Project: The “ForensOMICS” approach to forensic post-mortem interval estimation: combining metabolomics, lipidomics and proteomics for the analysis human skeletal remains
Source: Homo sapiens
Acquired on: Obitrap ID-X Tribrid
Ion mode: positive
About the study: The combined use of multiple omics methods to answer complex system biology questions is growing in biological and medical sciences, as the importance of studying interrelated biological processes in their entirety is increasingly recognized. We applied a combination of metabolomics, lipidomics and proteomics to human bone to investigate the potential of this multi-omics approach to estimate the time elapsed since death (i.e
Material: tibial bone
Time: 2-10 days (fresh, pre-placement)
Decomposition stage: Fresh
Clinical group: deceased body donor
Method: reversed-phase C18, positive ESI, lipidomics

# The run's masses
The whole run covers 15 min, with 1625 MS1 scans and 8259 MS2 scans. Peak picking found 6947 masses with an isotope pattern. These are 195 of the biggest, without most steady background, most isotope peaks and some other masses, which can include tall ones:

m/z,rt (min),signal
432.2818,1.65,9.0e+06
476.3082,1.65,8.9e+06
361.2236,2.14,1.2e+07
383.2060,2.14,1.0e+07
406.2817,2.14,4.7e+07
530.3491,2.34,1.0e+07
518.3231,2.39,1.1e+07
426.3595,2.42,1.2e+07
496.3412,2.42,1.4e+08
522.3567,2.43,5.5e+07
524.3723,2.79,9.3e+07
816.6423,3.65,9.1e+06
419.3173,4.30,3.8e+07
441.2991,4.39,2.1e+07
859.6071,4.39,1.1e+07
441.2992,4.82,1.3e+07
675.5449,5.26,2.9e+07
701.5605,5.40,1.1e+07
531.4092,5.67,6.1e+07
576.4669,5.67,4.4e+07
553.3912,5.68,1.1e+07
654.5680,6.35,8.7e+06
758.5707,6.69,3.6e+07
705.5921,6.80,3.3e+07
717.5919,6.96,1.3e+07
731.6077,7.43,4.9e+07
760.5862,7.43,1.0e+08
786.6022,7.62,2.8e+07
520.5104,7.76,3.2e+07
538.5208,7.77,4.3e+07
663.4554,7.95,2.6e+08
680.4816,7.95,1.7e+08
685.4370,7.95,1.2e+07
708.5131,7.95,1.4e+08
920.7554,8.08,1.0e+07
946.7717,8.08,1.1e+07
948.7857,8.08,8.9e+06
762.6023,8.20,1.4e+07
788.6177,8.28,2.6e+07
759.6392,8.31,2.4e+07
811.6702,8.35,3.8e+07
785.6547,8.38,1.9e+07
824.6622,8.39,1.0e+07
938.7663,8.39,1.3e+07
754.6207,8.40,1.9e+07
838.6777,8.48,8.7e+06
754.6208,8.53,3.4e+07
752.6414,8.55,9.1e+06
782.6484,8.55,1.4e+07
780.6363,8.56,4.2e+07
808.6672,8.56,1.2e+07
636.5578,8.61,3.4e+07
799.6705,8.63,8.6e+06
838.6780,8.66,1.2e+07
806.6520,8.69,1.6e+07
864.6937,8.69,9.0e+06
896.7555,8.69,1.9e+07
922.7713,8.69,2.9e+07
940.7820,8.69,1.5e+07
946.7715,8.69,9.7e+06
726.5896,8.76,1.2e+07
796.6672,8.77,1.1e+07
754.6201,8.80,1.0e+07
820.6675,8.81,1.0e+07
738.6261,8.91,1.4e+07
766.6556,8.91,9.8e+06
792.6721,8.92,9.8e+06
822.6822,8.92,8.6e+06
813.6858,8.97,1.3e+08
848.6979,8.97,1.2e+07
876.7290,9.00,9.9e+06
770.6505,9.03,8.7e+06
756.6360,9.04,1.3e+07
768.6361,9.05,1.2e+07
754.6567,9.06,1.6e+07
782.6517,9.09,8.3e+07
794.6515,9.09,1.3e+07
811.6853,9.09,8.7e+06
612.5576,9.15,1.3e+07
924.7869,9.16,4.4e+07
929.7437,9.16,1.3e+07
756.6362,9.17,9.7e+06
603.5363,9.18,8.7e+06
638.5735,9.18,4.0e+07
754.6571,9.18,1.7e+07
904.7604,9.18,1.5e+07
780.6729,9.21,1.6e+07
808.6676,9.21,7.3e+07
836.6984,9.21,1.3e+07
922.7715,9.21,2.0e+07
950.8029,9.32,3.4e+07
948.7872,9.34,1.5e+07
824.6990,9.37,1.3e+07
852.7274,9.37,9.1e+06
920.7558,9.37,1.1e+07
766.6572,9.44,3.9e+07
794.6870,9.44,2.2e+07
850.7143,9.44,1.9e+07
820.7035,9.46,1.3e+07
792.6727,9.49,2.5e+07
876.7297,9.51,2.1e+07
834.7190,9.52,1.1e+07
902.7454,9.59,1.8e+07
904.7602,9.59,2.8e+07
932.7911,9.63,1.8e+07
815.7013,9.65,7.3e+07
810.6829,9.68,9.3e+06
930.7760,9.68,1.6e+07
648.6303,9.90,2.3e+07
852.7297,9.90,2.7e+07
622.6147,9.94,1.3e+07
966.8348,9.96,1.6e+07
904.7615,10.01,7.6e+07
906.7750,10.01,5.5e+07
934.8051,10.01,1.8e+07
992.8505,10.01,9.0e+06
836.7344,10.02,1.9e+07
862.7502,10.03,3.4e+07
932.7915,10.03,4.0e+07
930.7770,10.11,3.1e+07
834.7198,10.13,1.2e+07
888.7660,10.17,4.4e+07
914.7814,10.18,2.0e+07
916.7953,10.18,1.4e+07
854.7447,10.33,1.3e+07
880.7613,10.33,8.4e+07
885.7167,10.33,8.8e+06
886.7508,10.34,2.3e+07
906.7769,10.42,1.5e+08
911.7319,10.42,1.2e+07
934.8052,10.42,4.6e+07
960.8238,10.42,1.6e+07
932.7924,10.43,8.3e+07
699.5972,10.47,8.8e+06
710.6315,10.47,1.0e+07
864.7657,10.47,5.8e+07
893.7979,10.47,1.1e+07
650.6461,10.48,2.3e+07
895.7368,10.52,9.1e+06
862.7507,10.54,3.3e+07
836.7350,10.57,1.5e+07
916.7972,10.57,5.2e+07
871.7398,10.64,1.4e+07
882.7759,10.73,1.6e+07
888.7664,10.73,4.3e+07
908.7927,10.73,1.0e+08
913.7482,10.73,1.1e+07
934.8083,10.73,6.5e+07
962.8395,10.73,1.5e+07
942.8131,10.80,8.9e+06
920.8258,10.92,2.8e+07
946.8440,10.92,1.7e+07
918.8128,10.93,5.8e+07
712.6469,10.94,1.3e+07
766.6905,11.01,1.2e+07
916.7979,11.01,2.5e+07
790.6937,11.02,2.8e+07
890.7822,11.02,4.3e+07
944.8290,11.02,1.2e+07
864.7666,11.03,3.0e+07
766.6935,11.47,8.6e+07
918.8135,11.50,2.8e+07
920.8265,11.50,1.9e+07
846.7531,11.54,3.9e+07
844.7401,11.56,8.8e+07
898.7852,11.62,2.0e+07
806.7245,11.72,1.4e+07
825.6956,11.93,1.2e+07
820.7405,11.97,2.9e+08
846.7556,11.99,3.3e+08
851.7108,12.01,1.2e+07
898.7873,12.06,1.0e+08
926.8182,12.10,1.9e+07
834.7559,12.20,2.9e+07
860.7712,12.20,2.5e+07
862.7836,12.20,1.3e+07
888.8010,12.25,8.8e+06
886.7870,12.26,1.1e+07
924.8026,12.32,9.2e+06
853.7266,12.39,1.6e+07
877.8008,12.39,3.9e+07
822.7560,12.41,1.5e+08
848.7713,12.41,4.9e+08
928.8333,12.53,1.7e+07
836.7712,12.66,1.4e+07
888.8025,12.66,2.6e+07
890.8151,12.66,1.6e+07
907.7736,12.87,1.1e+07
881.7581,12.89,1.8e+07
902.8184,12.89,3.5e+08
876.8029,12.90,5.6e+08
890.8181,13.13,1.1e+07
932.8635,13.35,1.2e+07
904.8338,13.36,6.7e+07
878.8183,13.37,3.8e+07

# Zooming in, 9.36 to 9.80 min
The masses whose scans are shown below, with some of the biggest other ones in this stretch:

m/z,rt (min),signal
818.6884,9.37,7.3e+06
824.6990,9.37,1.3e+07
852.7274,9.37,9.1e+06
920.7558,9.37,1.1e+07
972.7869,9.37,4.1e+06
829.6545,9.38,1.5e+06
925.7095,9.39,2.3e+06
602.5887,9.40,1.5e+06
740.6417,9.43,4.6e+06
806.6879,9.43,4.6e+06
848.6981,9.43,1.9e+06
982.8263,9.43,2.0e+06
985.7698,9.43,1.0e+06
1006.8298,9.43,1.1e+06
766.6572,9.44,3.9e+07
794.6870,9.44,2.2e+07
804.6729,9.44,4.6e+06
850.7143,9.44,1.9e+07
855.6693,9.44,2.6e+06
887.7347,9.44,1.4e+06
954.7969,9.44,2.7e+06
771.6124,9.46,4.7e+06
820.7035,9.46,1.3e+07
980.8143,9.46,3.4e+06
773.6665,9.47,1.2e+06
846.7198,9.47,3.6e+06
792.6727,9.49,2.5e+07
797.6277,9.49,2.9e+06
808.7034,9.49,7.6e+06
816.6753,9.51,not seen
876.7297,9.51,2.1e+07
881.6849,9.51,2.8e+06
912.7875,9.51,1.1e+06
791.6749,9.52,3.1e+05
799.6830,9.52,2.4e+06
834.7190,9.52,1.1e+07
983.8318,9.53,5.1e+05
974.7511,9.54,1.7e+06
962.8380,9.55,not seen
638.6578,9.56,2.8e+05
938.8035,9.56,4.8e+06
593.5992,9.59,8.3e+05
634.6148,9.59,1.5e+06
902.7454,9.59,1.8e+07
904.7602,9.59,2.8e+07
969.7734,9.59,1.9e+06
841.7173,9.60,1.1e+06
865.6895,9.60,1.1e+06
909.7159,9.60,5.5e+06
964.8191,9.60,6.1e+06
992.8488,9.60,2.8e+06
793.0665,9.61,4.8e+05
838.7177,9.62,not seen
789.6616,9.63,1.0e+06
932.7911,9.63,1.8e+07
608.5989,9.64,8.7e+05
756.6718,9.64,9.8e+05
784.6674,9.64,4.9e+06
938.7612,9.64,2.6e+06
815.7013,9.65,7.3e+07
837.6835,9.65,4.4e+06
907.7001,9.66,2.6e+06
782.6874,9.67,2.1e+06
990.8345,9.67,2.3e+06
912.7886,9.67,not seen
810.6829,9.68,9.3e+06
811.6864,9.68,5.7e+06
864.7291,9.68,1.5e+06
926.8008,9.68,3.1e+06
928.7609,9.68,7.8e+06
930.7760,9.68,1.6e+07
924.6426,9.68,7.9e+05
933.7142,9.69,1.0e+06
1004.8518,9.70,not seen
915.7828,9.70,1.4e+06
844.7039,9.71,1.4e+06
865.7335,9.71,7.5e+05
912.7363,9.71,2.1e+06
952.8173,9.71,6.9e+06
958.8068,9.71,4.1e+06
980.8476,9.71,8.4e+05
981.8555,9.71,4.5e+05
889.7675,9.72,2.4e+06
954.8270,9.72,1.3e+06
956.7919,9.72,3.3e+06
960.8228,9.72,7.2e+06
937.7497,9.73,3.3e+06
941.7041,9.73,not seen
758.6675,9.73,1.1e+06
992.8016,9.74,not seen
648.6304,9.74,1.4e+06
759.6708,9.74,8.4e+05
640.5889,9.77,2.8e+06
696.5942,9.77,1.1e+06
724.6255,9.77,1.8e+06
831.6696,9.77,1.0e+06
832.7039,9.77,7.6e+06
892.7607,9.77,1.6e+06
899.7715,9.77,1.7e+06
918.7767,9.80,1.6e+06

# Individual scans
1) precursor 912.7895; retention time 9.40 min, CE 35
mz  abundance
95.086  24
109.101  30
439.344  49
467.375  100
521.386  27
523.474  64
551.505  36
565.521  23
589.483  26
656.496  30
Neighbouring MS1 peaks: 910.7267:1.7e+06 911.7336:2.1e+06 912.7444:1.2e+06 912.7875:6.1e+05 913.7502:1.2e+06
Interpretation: Small ions: 109.101 C8H13+, 95.086 C7H11+. No confident formula. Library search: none. The spectrum may be mixed.

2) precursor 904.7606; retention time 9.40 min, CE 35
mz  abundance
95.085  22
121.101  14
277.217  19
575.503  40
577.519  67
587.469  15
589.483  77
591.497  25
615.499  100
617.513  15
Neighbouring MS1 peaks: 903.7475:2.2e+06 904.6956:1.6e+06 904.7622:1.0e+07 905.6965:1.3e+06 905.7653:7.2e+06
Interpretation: Tentative composition C55H102NO8+.
Annotated peaks: 617.513 C39H69O5+; 615.499 C39H67O5+; 591.497 C37H67O5+; 589.483 C37H65O5+; 587.469 C37H63O5+; 577.519 C37H69O4+; 575.503 C37H67O4+; 277.217 C18H29O2+; 121.101 C9H13+; 95.085 C7H11+

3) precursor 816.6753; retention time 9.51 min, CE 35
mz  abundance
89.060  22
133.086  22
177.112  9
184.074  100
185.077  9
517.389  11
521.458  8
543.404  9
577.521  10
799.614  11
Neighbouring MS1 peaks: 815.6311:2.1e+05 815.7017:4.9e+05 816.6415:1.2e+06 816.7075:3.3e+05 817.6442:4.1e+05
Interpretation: Small ions: 89.060 C4H9O2+. Possible markers: 89.060 (polyethylene glycol unit). No confident formula. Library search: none.

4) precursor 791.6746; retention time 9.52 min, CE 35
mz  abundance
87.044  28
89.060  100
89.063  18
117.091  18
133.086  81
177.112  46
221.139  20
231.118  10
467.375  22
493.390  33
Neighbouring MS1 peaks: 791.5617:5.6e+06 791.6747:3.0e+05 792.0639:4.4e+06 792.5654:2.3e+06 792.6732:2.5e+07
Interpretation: Small ions: 117.091 C6H13O2+, 89.060 C4H9O2+, 87.044 C4H7O2+. Possible markers: 89.060 (polyethylene glycol unit). No confident formula. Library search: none. The spectrum may be mixed.

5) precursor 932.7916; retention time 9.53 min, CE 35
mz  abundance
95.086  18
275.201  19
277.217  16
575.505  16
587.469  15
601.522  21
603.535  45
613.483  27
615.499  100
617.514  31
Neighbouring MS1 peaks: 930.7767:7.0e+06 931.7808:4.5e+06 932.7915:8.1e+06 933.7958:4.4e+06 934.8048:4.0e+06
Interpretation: Tentative composition C57H106NO8+.
Annotated peaks: 617.514 C39H69O5+; 615.499 C39H67O5+; 603.535 C39H71O4+; 601.522 C39H69O4+; 587.469 C37H63O5+; 575.505 C37H67O4+; 277.217 C18H29O2+; 275.201 C18H27O2+; 95.086 C7H11+

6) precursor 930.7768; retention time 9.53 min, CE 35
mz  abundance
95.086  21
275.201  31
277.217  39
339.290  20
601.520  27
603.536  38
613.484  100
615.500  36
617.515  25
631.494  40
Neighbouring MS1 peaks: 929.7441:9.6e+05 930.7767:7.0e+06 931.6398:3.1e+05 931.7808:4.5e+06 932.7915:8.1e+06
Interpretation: Tentative composition C57H104NO8+.
Annotated peaks: 631.494 C39H67O6+; 617.515 C39H69O5+; 615.500 C39H67O5+; 613.484 C39H65O5+; 603.536 C39H71O4+; 601.520 C39H69O4+; 339.290 C21H39O3+; 277.217 C18H29O2+; 275.201 C18H27O2+; 95.086 C7H11+

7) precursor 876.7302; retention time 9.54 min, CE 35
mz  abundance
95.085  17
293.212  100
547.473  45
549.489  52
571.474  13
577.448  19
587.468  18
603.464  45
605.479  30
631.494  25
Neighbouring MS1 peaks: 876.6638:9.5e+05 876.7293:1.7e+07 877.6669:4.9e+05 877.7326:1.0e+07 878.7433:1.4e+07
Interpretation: Tentative composition C53H98NO8+.
Annotated peaks: 631.494 C39H67O6+; 605.479 C37H65O6+; 603.464 C37H63O6+; 587.468 C37H63O5+; 577.448 C35H61O6+; 571.474 C37H63O4+; 549.489 C35H65O4+; 547.473 C35H63O4+; 293.212 C18H29O3+; 95.085 C7H11+

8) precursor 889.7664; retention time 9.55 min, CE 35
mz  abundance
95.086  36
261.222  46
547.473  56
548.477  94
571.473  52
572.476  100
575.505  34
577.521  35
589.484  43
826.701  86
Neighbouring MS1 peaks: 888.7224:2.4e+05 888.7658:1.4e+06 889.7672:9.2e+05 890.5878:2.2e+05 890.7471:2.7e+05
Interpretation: Tentative composition C55H102NO7+. What was isolated is the M+1 isotope of that ion. Confidence 0.75.

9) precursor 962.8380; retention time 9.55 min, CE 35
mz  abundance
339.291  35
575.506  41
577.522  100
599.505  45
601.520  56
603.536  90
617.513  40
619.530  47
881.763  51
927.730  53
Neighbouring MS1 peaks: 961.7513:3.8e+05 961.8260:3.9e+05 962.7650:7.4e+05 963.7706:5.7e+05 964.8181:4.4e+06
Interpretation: No confident formula. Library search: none.

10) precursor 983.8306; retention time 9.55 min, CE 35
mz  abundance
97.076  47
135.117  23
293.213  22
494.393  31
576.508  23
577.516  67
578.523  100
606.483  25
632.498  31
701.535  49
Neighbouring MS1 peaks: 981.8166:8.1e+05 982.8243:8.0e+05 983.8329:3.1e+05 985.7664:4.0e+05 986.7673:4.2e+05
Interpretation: Small ions: 135.117 C10H15+, 97.076 C5H9N2+. No confident formula. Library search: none.

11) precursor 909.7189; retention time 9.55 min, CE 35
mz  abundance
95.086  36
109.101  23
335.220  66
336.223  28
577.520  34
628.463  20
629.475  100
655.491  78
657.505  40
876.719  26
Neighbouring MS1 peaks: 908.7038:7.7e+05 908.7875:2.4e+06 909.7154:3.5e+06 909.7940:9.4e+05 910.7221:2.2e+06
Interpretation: Tentative composition C55H98NaO8+.
Annotated peaks: 657.505 C39H70NaO6+; 577.520 C37H69O4+; 335.220 C18H32NaO4+; 109.101 C8H13+; 95.086 C7H11+

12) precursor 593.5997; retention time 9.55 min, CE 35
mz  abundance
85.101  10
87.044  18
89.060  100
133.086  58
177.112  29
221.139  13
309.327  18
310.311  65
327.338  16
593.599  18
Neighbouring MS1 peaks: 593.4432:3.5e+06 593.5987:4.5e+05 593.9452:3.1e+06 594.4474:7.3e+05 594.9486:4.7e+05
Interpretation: Tentatively CCCCCCCCCCCCCCCCCC(=O)NCCNC(=O)CCCCCCCCCCCCCCCCC or a related isomer (C38H76N2O2, [M+H]+). Confidence 0.63. The spectrum may be mixed.
Annotated peaks: 593.599 precursor; 327.338 C20H43N2O+; 310.311 C20H40NO+; 309.327 C20H41N2+; 87.044 C4H7O2+; 85.101 C6H13+

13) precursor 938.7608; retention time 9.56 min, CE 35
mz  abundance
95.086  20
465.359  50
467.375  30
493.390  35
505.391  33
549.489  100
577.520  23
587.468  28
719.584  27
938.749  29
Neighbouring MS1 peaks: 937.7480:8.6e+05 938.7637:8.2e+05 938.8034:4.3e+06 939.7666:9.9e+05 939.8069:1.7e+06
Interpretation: Small ions: 95.086 C7H11+. No confident formula. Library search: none. The spectrum may be mixed.

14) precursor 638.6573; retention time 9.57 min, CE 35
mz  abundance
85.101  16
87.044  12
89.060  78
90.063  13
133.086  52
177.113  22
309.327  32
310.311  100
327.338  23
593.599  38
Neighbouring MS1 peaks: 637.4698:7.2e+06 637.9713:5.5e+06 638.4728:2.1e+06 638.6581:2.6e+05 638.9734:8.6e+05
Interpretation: Losses from the precursor: C2H7N to 593.599. Small ions: 89.060 C4H9O2+, 87.044 C4H7O2+, 85.101 C6H13+. Possible markers: 89.060 (polyethylene glycol unit). No confident formula. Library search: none. The spectrum may be mixed.

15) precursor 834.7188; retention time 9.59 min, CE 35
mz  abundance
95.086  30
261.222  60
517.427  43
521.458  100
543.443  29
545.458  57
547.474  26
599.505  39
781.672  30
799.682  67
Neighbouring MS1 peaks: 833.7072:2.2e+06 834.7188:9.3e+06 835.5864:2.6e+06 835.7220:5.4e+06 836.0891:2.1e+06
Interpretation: Tentative composition C51H96NO7+.
Annotated peaks: 799.682 C51H91O6+; 781.672 C51H89O5+; 547.474 C35H63O4+; 545.458 C35H61O4+; 521.458 C33H61O4+; 517.427 C33H57O4+; 261.222 C18H29O+; 95.086 C7H11+

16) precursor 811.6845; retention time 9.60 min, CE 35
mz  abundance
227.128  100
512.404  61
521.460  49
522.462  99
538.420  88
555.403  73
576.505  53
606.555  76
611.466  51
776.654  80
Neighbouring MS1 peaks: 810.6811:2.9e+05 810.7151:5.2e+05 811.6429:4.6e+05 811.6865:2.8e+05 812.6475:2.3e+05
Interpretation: No confident formula. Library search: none. The spectrum may be mixed.

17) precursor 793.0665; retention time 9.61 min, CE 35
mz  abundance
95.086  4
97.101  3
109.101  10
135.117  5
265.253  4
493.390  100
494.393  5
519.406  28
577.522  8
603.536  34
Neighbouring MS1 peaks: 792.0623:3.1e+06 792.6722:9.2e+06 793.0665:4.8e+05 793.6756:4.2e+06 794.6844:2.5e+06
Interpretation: Small ions: 135.117 C10H15+, 109.101 C8H13+. No confident formula. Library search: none. The spectrum may be mixed.

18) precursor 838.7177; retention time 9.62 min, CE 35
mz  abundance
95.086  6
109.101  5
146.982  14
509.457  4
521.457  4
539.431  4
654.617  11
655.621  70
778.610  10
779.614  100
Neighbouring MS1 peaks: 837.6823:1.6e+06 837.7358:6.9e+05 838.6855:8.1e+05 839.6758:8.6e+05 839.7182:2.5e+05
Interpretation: Tentative composition C50H96NO8+. This scan alone may not settle the call.

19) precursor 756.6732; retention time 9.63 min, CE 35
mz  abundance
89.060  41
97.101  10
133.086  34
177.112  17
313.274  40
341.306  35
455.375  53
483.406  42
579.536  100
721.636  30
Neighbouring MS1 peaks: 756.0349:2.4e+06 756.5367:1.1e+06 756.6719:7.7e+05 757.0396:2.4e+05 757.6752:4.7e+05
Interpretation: Tentative composition C45H90NO7+. The spectrum may be mixed.
Annotated peaks: 721.636 C45H85O6+; 579.536 C37H71O4+; 483.406 C29H55O5+; 455.375 C27H51O5+; 341.306 C21H41O3+; 313.274 C19H37O3+; 97.101 C7H13+

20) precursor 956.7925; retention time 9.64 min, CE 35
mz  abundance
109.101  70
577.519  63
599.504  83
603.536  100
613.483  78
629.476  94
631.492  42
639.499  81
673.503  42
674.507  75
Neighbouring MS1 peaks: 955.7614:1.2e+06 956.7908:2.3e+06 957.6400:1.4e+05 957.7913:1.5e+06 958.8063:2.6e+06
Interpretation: Tentative composition C59H106NO8+.
Annotated peaks: 673.503 C41H69O7+; 639.499 C41H67O5+; 631.492 C39H67O6+; 629.476 C39H65O6+; 613.483 C39H65O5+; 603.536 C39H71O4+; 599.504 C39H67O4+; 577.519 C37H69O4+; 109.101 C8H13+

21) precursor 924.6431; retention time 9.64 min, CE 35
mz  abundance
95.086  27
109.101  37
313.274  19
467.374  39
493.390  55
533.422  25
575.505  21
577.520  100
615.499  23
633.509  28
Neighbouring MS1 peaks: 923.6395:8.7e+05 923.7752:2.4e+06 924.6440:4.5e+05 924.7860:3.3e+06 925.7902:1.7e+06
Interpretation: Small ions: 109.101 C8H13+, 95.086 C7H11+. No confident formula. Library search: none. The spectrum may be mixed.

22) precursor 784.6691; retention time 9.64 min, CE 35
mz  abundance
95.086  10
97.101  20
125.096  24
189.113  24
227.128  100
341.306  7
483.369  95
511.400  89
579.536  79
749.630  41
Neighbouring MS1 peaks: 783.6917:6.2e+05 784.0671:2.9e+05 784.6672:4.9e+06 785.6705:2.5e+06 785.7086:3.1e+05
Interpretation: Tentative composition C46H90NO8+.
Annotated peaks: 749.630 C46H85O7+; 579.536 C37H71O4+; 511.400 C30H55O6+; 483.369 C28H51O6+; 341.306 C21H41O3+; 227.128 C12H19O4+; 189.113 C9H17O4+; 125.096 C8H13O+; 97.101 C7H13+; 95.086 C7H11+

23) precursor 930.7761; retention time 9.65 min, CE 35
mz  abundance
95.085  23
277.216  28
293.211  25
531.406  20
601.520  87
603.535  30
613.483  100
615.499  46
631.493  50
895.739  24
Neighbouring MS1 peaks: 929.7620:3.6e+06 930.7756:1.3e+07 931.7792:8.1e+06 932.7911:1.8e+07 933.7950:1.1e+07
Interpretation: Tentative composition C57H104NO8+.
Annotated peaks: 895.739 C57H99O7+; 631.493 C39H67O6+; 615.499 C39H67O5+; 613.483 C39H65O5+; 603.535 C39H71O4+; 601.520 C39H69O4+; 531.406 C33H55O5+; 293.211 C18H29O3+; 277.216 C18H29O2+; 95.085 C7H11+

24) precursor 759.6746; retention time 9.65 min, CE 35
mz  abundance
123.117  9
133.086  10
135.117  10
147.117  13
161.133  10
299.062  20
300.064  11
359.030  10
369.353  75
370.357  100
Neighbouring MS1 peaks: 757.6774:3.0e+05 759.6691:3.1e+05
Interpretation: Small ions: 161.133 C12H17+, 147.117 C11H15+, 135.117 C10H15+, 123.117 C9H15+. No confident formula. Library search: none.

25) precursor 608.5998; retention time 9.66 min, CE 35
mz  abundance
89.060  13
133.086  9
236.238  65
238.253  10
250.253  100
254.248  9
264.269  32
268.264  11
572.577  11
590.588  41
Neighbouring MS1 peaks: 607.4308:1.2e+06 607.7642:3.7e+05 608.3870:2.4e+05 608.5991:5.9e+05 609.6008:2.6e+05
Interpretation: Likely formula C39H77NO3 ([M+H]+, ion C39H78NO3+). Confidence 0.91.
Annotated peaks: 590.588 C39H76NO2+; 572.577 C39H74NO+; 268.264 C17H34NO+; 264.269 C18H34N+; 254.248 C16H32NO+; 250.253 C17H32N+; 238.253 C16H32N+; 236.238 C16H30N+

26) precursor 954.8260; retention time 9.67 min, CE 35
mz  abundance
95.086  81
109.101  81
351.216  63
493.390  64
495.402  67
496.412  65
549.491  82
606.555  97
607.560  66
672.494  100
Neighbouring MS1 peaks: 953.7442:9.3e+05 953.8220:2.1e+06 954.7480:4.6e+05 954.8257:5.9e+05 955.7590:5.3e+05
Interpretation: Small ions: 109.101 C8H13+, 95.086 C7H11+. No confident formula. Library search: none.

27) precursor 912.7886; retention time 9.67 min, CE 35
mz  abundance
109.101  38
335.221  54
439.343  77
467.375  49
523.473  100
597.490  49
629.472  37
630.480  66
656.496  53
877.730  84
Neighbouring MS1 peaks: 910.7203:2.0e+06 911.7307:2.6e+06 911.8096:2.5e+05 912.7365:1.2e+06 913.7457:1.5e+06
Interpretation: Tentative composition C54H106NO9+. Another ion of the same compound would help confirm this.

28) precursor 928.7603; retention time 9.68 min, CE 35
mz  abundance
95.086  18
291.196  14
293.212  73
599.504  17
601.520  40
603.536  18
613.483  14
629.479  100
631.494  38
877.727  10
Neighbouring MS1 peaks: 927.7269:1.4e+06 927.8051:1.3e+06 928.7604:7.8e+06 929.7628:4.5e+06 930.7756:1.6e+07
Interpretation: Tentative composition C57H102NO8+.
Annotated peaks: 631.494 C39H67O6+; 629.479 C39H65O6+; 613.483 C39H65O5+; 603.536 C39H71O4+; 601.520 C39H69O4+; 599.504 C39H67O4+; 293.212 C18H29O3+; 291.196 C18H27O3+; 95.086 C7H11+

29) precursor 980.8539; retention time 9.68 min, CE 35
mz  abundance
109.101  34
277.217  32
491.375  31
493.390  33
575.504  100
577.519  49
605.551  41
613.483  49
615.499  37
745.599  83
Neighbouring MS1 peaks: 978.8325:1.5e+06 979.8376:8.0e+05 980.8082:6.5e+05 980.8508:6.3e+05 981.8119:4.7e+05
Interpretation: Small ions: 109.101 C8H13+. No confident formula. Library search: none. The spectrum may be mixed.

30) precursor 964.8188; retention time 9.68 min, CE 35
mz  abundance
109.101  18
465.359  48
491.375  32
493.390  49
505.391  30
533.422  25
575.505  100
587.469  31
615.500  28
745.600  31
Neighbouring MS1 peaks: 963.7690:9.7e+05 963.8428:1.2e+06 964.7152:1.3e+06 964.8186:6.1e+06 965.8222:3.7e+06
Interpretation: Small ions: 109.101 C8H13+. No confident formula. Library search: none.

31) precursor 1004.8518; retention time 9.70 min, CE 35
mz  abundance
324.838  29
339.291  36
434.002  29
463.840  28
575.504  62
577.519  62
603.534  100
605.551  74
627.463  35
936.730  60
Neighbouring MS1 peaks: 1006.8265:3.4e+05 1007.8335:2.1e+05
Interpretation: No confident formula. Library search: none.

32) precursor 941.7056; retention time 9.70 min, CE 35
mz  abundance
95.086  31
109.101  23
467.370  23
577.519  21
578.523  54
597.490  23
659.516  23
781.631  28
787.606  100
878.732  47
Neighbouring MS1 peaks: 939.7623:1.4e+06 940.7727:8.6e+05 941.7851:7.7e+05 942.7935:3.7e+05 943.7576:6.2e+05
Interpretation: Small ions: 109.101 C8H13+, 95.086 C7H11+. No confident formula. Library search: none.

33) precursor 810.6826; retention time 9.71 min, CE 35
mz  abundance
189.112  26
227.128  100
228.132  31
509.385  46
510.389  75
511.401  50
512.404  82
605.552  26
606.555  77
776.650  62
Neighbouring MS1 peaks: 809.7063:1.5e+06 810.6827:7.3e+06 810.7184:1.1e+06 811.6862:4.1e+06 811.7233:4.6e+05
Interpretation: Likely formula C48H88O8 ([M+NH4]+, ion C48H92NO8+). Confidence 0.92.
Annotated peaks: 776.650 C48H88O7+•; 605.552 C39H73O4+; 511.401 C30H55O6+; 509.385 C30H53O6+; 227.128 C12H19O4+; 189.112 C9H17O4+

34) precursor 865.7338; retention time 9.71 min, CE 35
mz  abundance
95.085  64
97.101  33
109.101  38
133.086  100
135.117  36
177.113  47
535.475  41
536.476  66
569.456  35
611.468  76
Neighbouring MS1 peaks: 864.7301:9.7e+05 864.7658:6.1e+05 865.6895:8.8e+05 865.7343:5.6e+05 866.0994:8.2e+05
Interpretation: Tentative composition C56H97O6+. This scan alone may not settle the call. Confidence 0.88. The spectrum may be mixed.
Annotated peaks: 611.468 C39H63O5+; 569.456 C37H61O4+; 535.475 C34H63O4+; 135.117 C10H15+; 109.101 C8H13+; 97.101 C7H13+; 95.085 C7H11+

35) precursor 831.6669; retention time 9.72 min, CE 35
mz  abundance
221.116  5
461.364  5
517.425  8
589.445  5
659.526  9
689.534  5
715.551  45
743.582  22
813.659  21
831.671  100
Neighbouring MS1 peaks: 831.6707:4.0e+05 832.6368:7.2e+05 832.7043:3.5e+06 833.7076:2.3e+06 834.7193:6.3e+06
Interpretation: Tentative composition C46H91N2O10+. This scan alone may not settle the call.

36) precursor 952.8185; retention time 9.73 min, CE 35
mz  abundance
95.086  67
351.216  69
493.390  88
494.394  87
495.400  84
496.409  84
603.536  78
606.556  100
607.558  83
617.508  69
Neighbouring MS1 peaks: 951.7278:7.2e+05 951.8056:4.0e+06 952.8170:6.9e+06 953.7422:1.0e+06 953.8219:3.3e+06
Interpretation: Small ions: 95.086 C7H11+. No confident formula. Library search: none.

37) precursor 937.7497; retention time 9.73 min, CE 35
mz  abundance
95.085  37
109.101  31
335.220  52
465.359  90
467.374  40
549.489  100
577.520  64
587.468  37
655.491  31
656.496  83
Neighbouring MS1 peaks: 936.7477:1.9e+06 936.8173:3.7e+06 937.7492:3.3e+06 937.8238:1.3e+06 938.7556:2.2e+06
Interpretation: Tentative composition C57H102NaO8+.
Annotated peaks: 587.468 C37H63O5+; 577.520 C37H69O4+; 549.489 C35H65O4+; 467.374 C28H51O5+; 465.359 C28H49O5+; 335.220 C18H32NaO4+; 109.101 C8H13+; 95.085 C7H11+

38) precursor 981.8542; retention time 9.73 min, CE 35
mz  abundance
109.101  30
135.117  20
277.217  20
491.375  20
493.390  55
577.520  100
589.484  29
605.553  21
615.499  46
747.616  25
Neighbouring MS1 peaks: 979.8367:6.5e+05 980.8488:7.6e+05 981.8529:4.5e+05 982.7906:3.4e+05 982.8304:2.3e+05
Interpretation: Small ions: 135.117 C10H15+, 109.101 C8H13+. No confident formula. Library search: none.

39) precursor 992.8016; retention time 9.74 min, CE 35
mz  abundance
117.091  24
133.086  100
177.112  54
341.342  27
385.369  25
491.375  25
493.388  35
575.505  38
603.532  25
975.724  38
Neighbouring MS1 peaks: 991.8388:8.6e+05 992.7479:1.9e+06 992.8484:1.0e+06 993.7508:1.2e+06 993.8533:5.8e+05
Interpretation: Small ions: 117.091 C6H13O2+. No confident formula. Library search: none.

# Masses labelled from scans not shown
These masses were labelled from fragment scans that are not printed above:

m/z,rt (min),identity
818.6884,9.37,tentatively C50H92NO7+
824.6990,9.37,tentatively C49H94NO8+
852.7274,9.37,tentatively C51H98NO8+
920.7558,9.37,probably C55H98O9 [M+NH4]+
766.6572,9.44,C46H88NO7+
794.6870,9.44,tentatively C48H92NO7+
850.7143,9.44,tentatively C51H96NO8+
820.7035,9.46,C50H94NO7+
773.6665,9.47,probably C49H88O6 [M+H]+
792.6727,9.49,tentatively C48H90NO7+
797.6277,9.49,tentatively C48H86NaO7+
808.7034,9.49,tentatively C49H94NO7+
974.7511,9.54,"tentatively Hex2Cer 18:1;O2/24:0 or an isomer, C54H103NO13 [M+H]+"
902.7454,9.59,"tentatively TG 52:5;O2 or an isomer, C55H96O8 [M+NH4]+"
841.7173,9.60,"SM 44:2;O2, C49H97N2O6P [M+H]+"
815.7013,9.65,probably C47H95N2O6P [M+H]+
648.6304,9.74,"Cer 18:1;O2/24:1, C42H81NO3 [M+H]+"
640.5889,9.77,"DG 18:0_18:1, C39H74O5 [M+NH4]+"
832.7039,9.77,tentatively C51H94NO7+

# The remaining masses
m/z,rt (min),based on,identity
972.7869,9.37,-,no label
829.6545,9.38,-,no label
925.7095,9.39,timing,probably [M+Na]+ of the molecule that gives 920.7558 (C55H98O9)
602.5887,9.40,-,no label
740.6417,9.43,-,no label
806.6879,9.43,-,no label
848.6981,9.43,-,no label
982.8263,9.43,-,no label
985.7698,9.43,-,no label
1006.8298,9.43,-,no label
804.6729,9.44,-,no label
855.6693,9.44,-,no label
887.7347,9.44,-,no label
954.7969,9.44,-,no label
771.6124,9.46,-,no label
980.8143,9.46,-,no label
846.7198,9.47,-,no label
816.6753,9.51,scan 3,no label
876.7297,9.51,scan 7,tentatively C53H98NO8+
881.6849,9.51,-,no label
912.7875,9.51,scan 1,no label
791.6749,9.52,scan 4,no label
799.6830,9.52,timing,probably an in-source fragment of the molecule that gives 834.7190 (tentatively C51H96NO7+)
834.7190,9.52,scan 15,tentatively C51H96NO7+
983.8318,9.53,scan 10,no label
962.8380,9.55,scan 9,no label
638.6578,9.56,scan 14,no label
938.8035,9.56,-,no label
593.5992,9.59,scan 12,"tentatively CCCCCCCCCCCCCCCCCC(=O)NCCNC(=O)CCCCCCCCCCCCCCCCC or an isomer, C38H76N2O2 [M+H]+ (the spectrum may be mixed), usually a lab contaminant"
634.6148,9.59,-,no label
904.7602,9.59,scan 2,tentatively C55H102NO8+
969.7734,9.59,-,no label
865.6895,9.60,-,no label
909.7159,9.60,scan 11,tentatively C55H98NaO8+
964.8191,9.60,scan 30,no label
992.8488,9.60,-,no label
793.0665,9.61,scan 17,no label
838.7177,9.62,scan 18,"tentatively C50H96NO8+ (not in the survey scan, so doubtful)"
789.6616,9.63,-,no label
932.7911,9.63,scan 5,tentatively C57H106NO8+
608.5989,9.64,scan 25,probably C39H77NO3 [M+H]+
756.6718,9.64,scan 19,tentatively C45H90NO7+ (the spectrum may be mixed)
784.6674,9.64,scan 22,tentatively C46H90NO8+
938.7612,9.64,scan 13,no label
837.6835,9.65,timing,probably [M+Na]+ of the molecule that gives 815.7013 (C47H95N2O6P)
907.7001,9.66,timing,probably [M+Na]+ of the molecule that gives 902.7454 (tentatively TG 52:5;O2 or an isomer)
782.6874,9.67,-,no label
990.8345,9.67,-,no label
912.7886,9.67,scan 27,"tentatively C54H106NO9+ (not in the survey scan, so doubtful)"
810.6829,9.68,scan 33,probably C48H88O8 [M+NH4]+
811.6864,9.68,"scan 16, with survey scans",probably an isotope peak of 810.6829
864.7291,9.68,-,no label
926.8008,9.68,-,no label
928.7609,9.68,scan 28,tentatively C57H102NO8+
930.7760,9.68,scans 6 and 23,tentatively C57H104NO8+
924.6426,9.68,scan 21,no label
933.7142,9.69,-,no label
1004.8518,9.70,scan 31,no label
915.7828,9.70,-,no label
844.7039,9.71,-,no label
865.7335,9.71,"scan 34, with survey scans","probably an isotope peak of 864.7291, and not the ion that its scan alone suggests"
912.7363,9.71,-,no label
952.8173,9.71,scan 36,no label
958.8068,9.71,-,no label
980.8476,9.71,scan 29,no label
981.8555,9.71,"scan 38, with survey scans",probably an isotope peak of 980.8476
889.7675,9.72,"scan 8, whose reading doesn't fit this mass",no label
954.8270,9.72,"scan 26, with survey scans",probably an isotope peak of 952.8173
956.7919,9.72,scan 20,tentatively C59H106NO8+
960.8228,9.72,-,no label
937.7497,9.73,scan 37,tentatively C57H102NaO8+
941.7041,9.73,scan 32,no label
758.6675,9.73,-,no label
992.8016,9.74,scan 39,no label
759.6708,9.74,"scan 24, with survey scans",probably an isotope peak of 758.6675
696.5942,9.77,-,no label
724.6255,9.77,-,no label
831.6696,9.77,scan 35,tentatively C46H91N2O10+
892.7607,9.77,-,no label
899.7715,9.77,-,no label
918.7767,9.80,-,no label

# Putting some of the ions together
- At 9.37 min, 2 masses probably come from one molecule, C55H98O9: 920.7558 [M+NH4]+ and 925.7095 [M+Na]+.
- At 9.59 min, 2 masses probably come from one molecule, tentatively TG 52:5;O2 or an isomer (C55H96O8): 902.7454 [M+NH4]+ and 907.7001 [M+Na]+.
- At 9.65 min, 2 masses probably come from one molecule, C47H95N2O6P: 815.7013 [M+H]+ and 837.6835 [M+Na]+.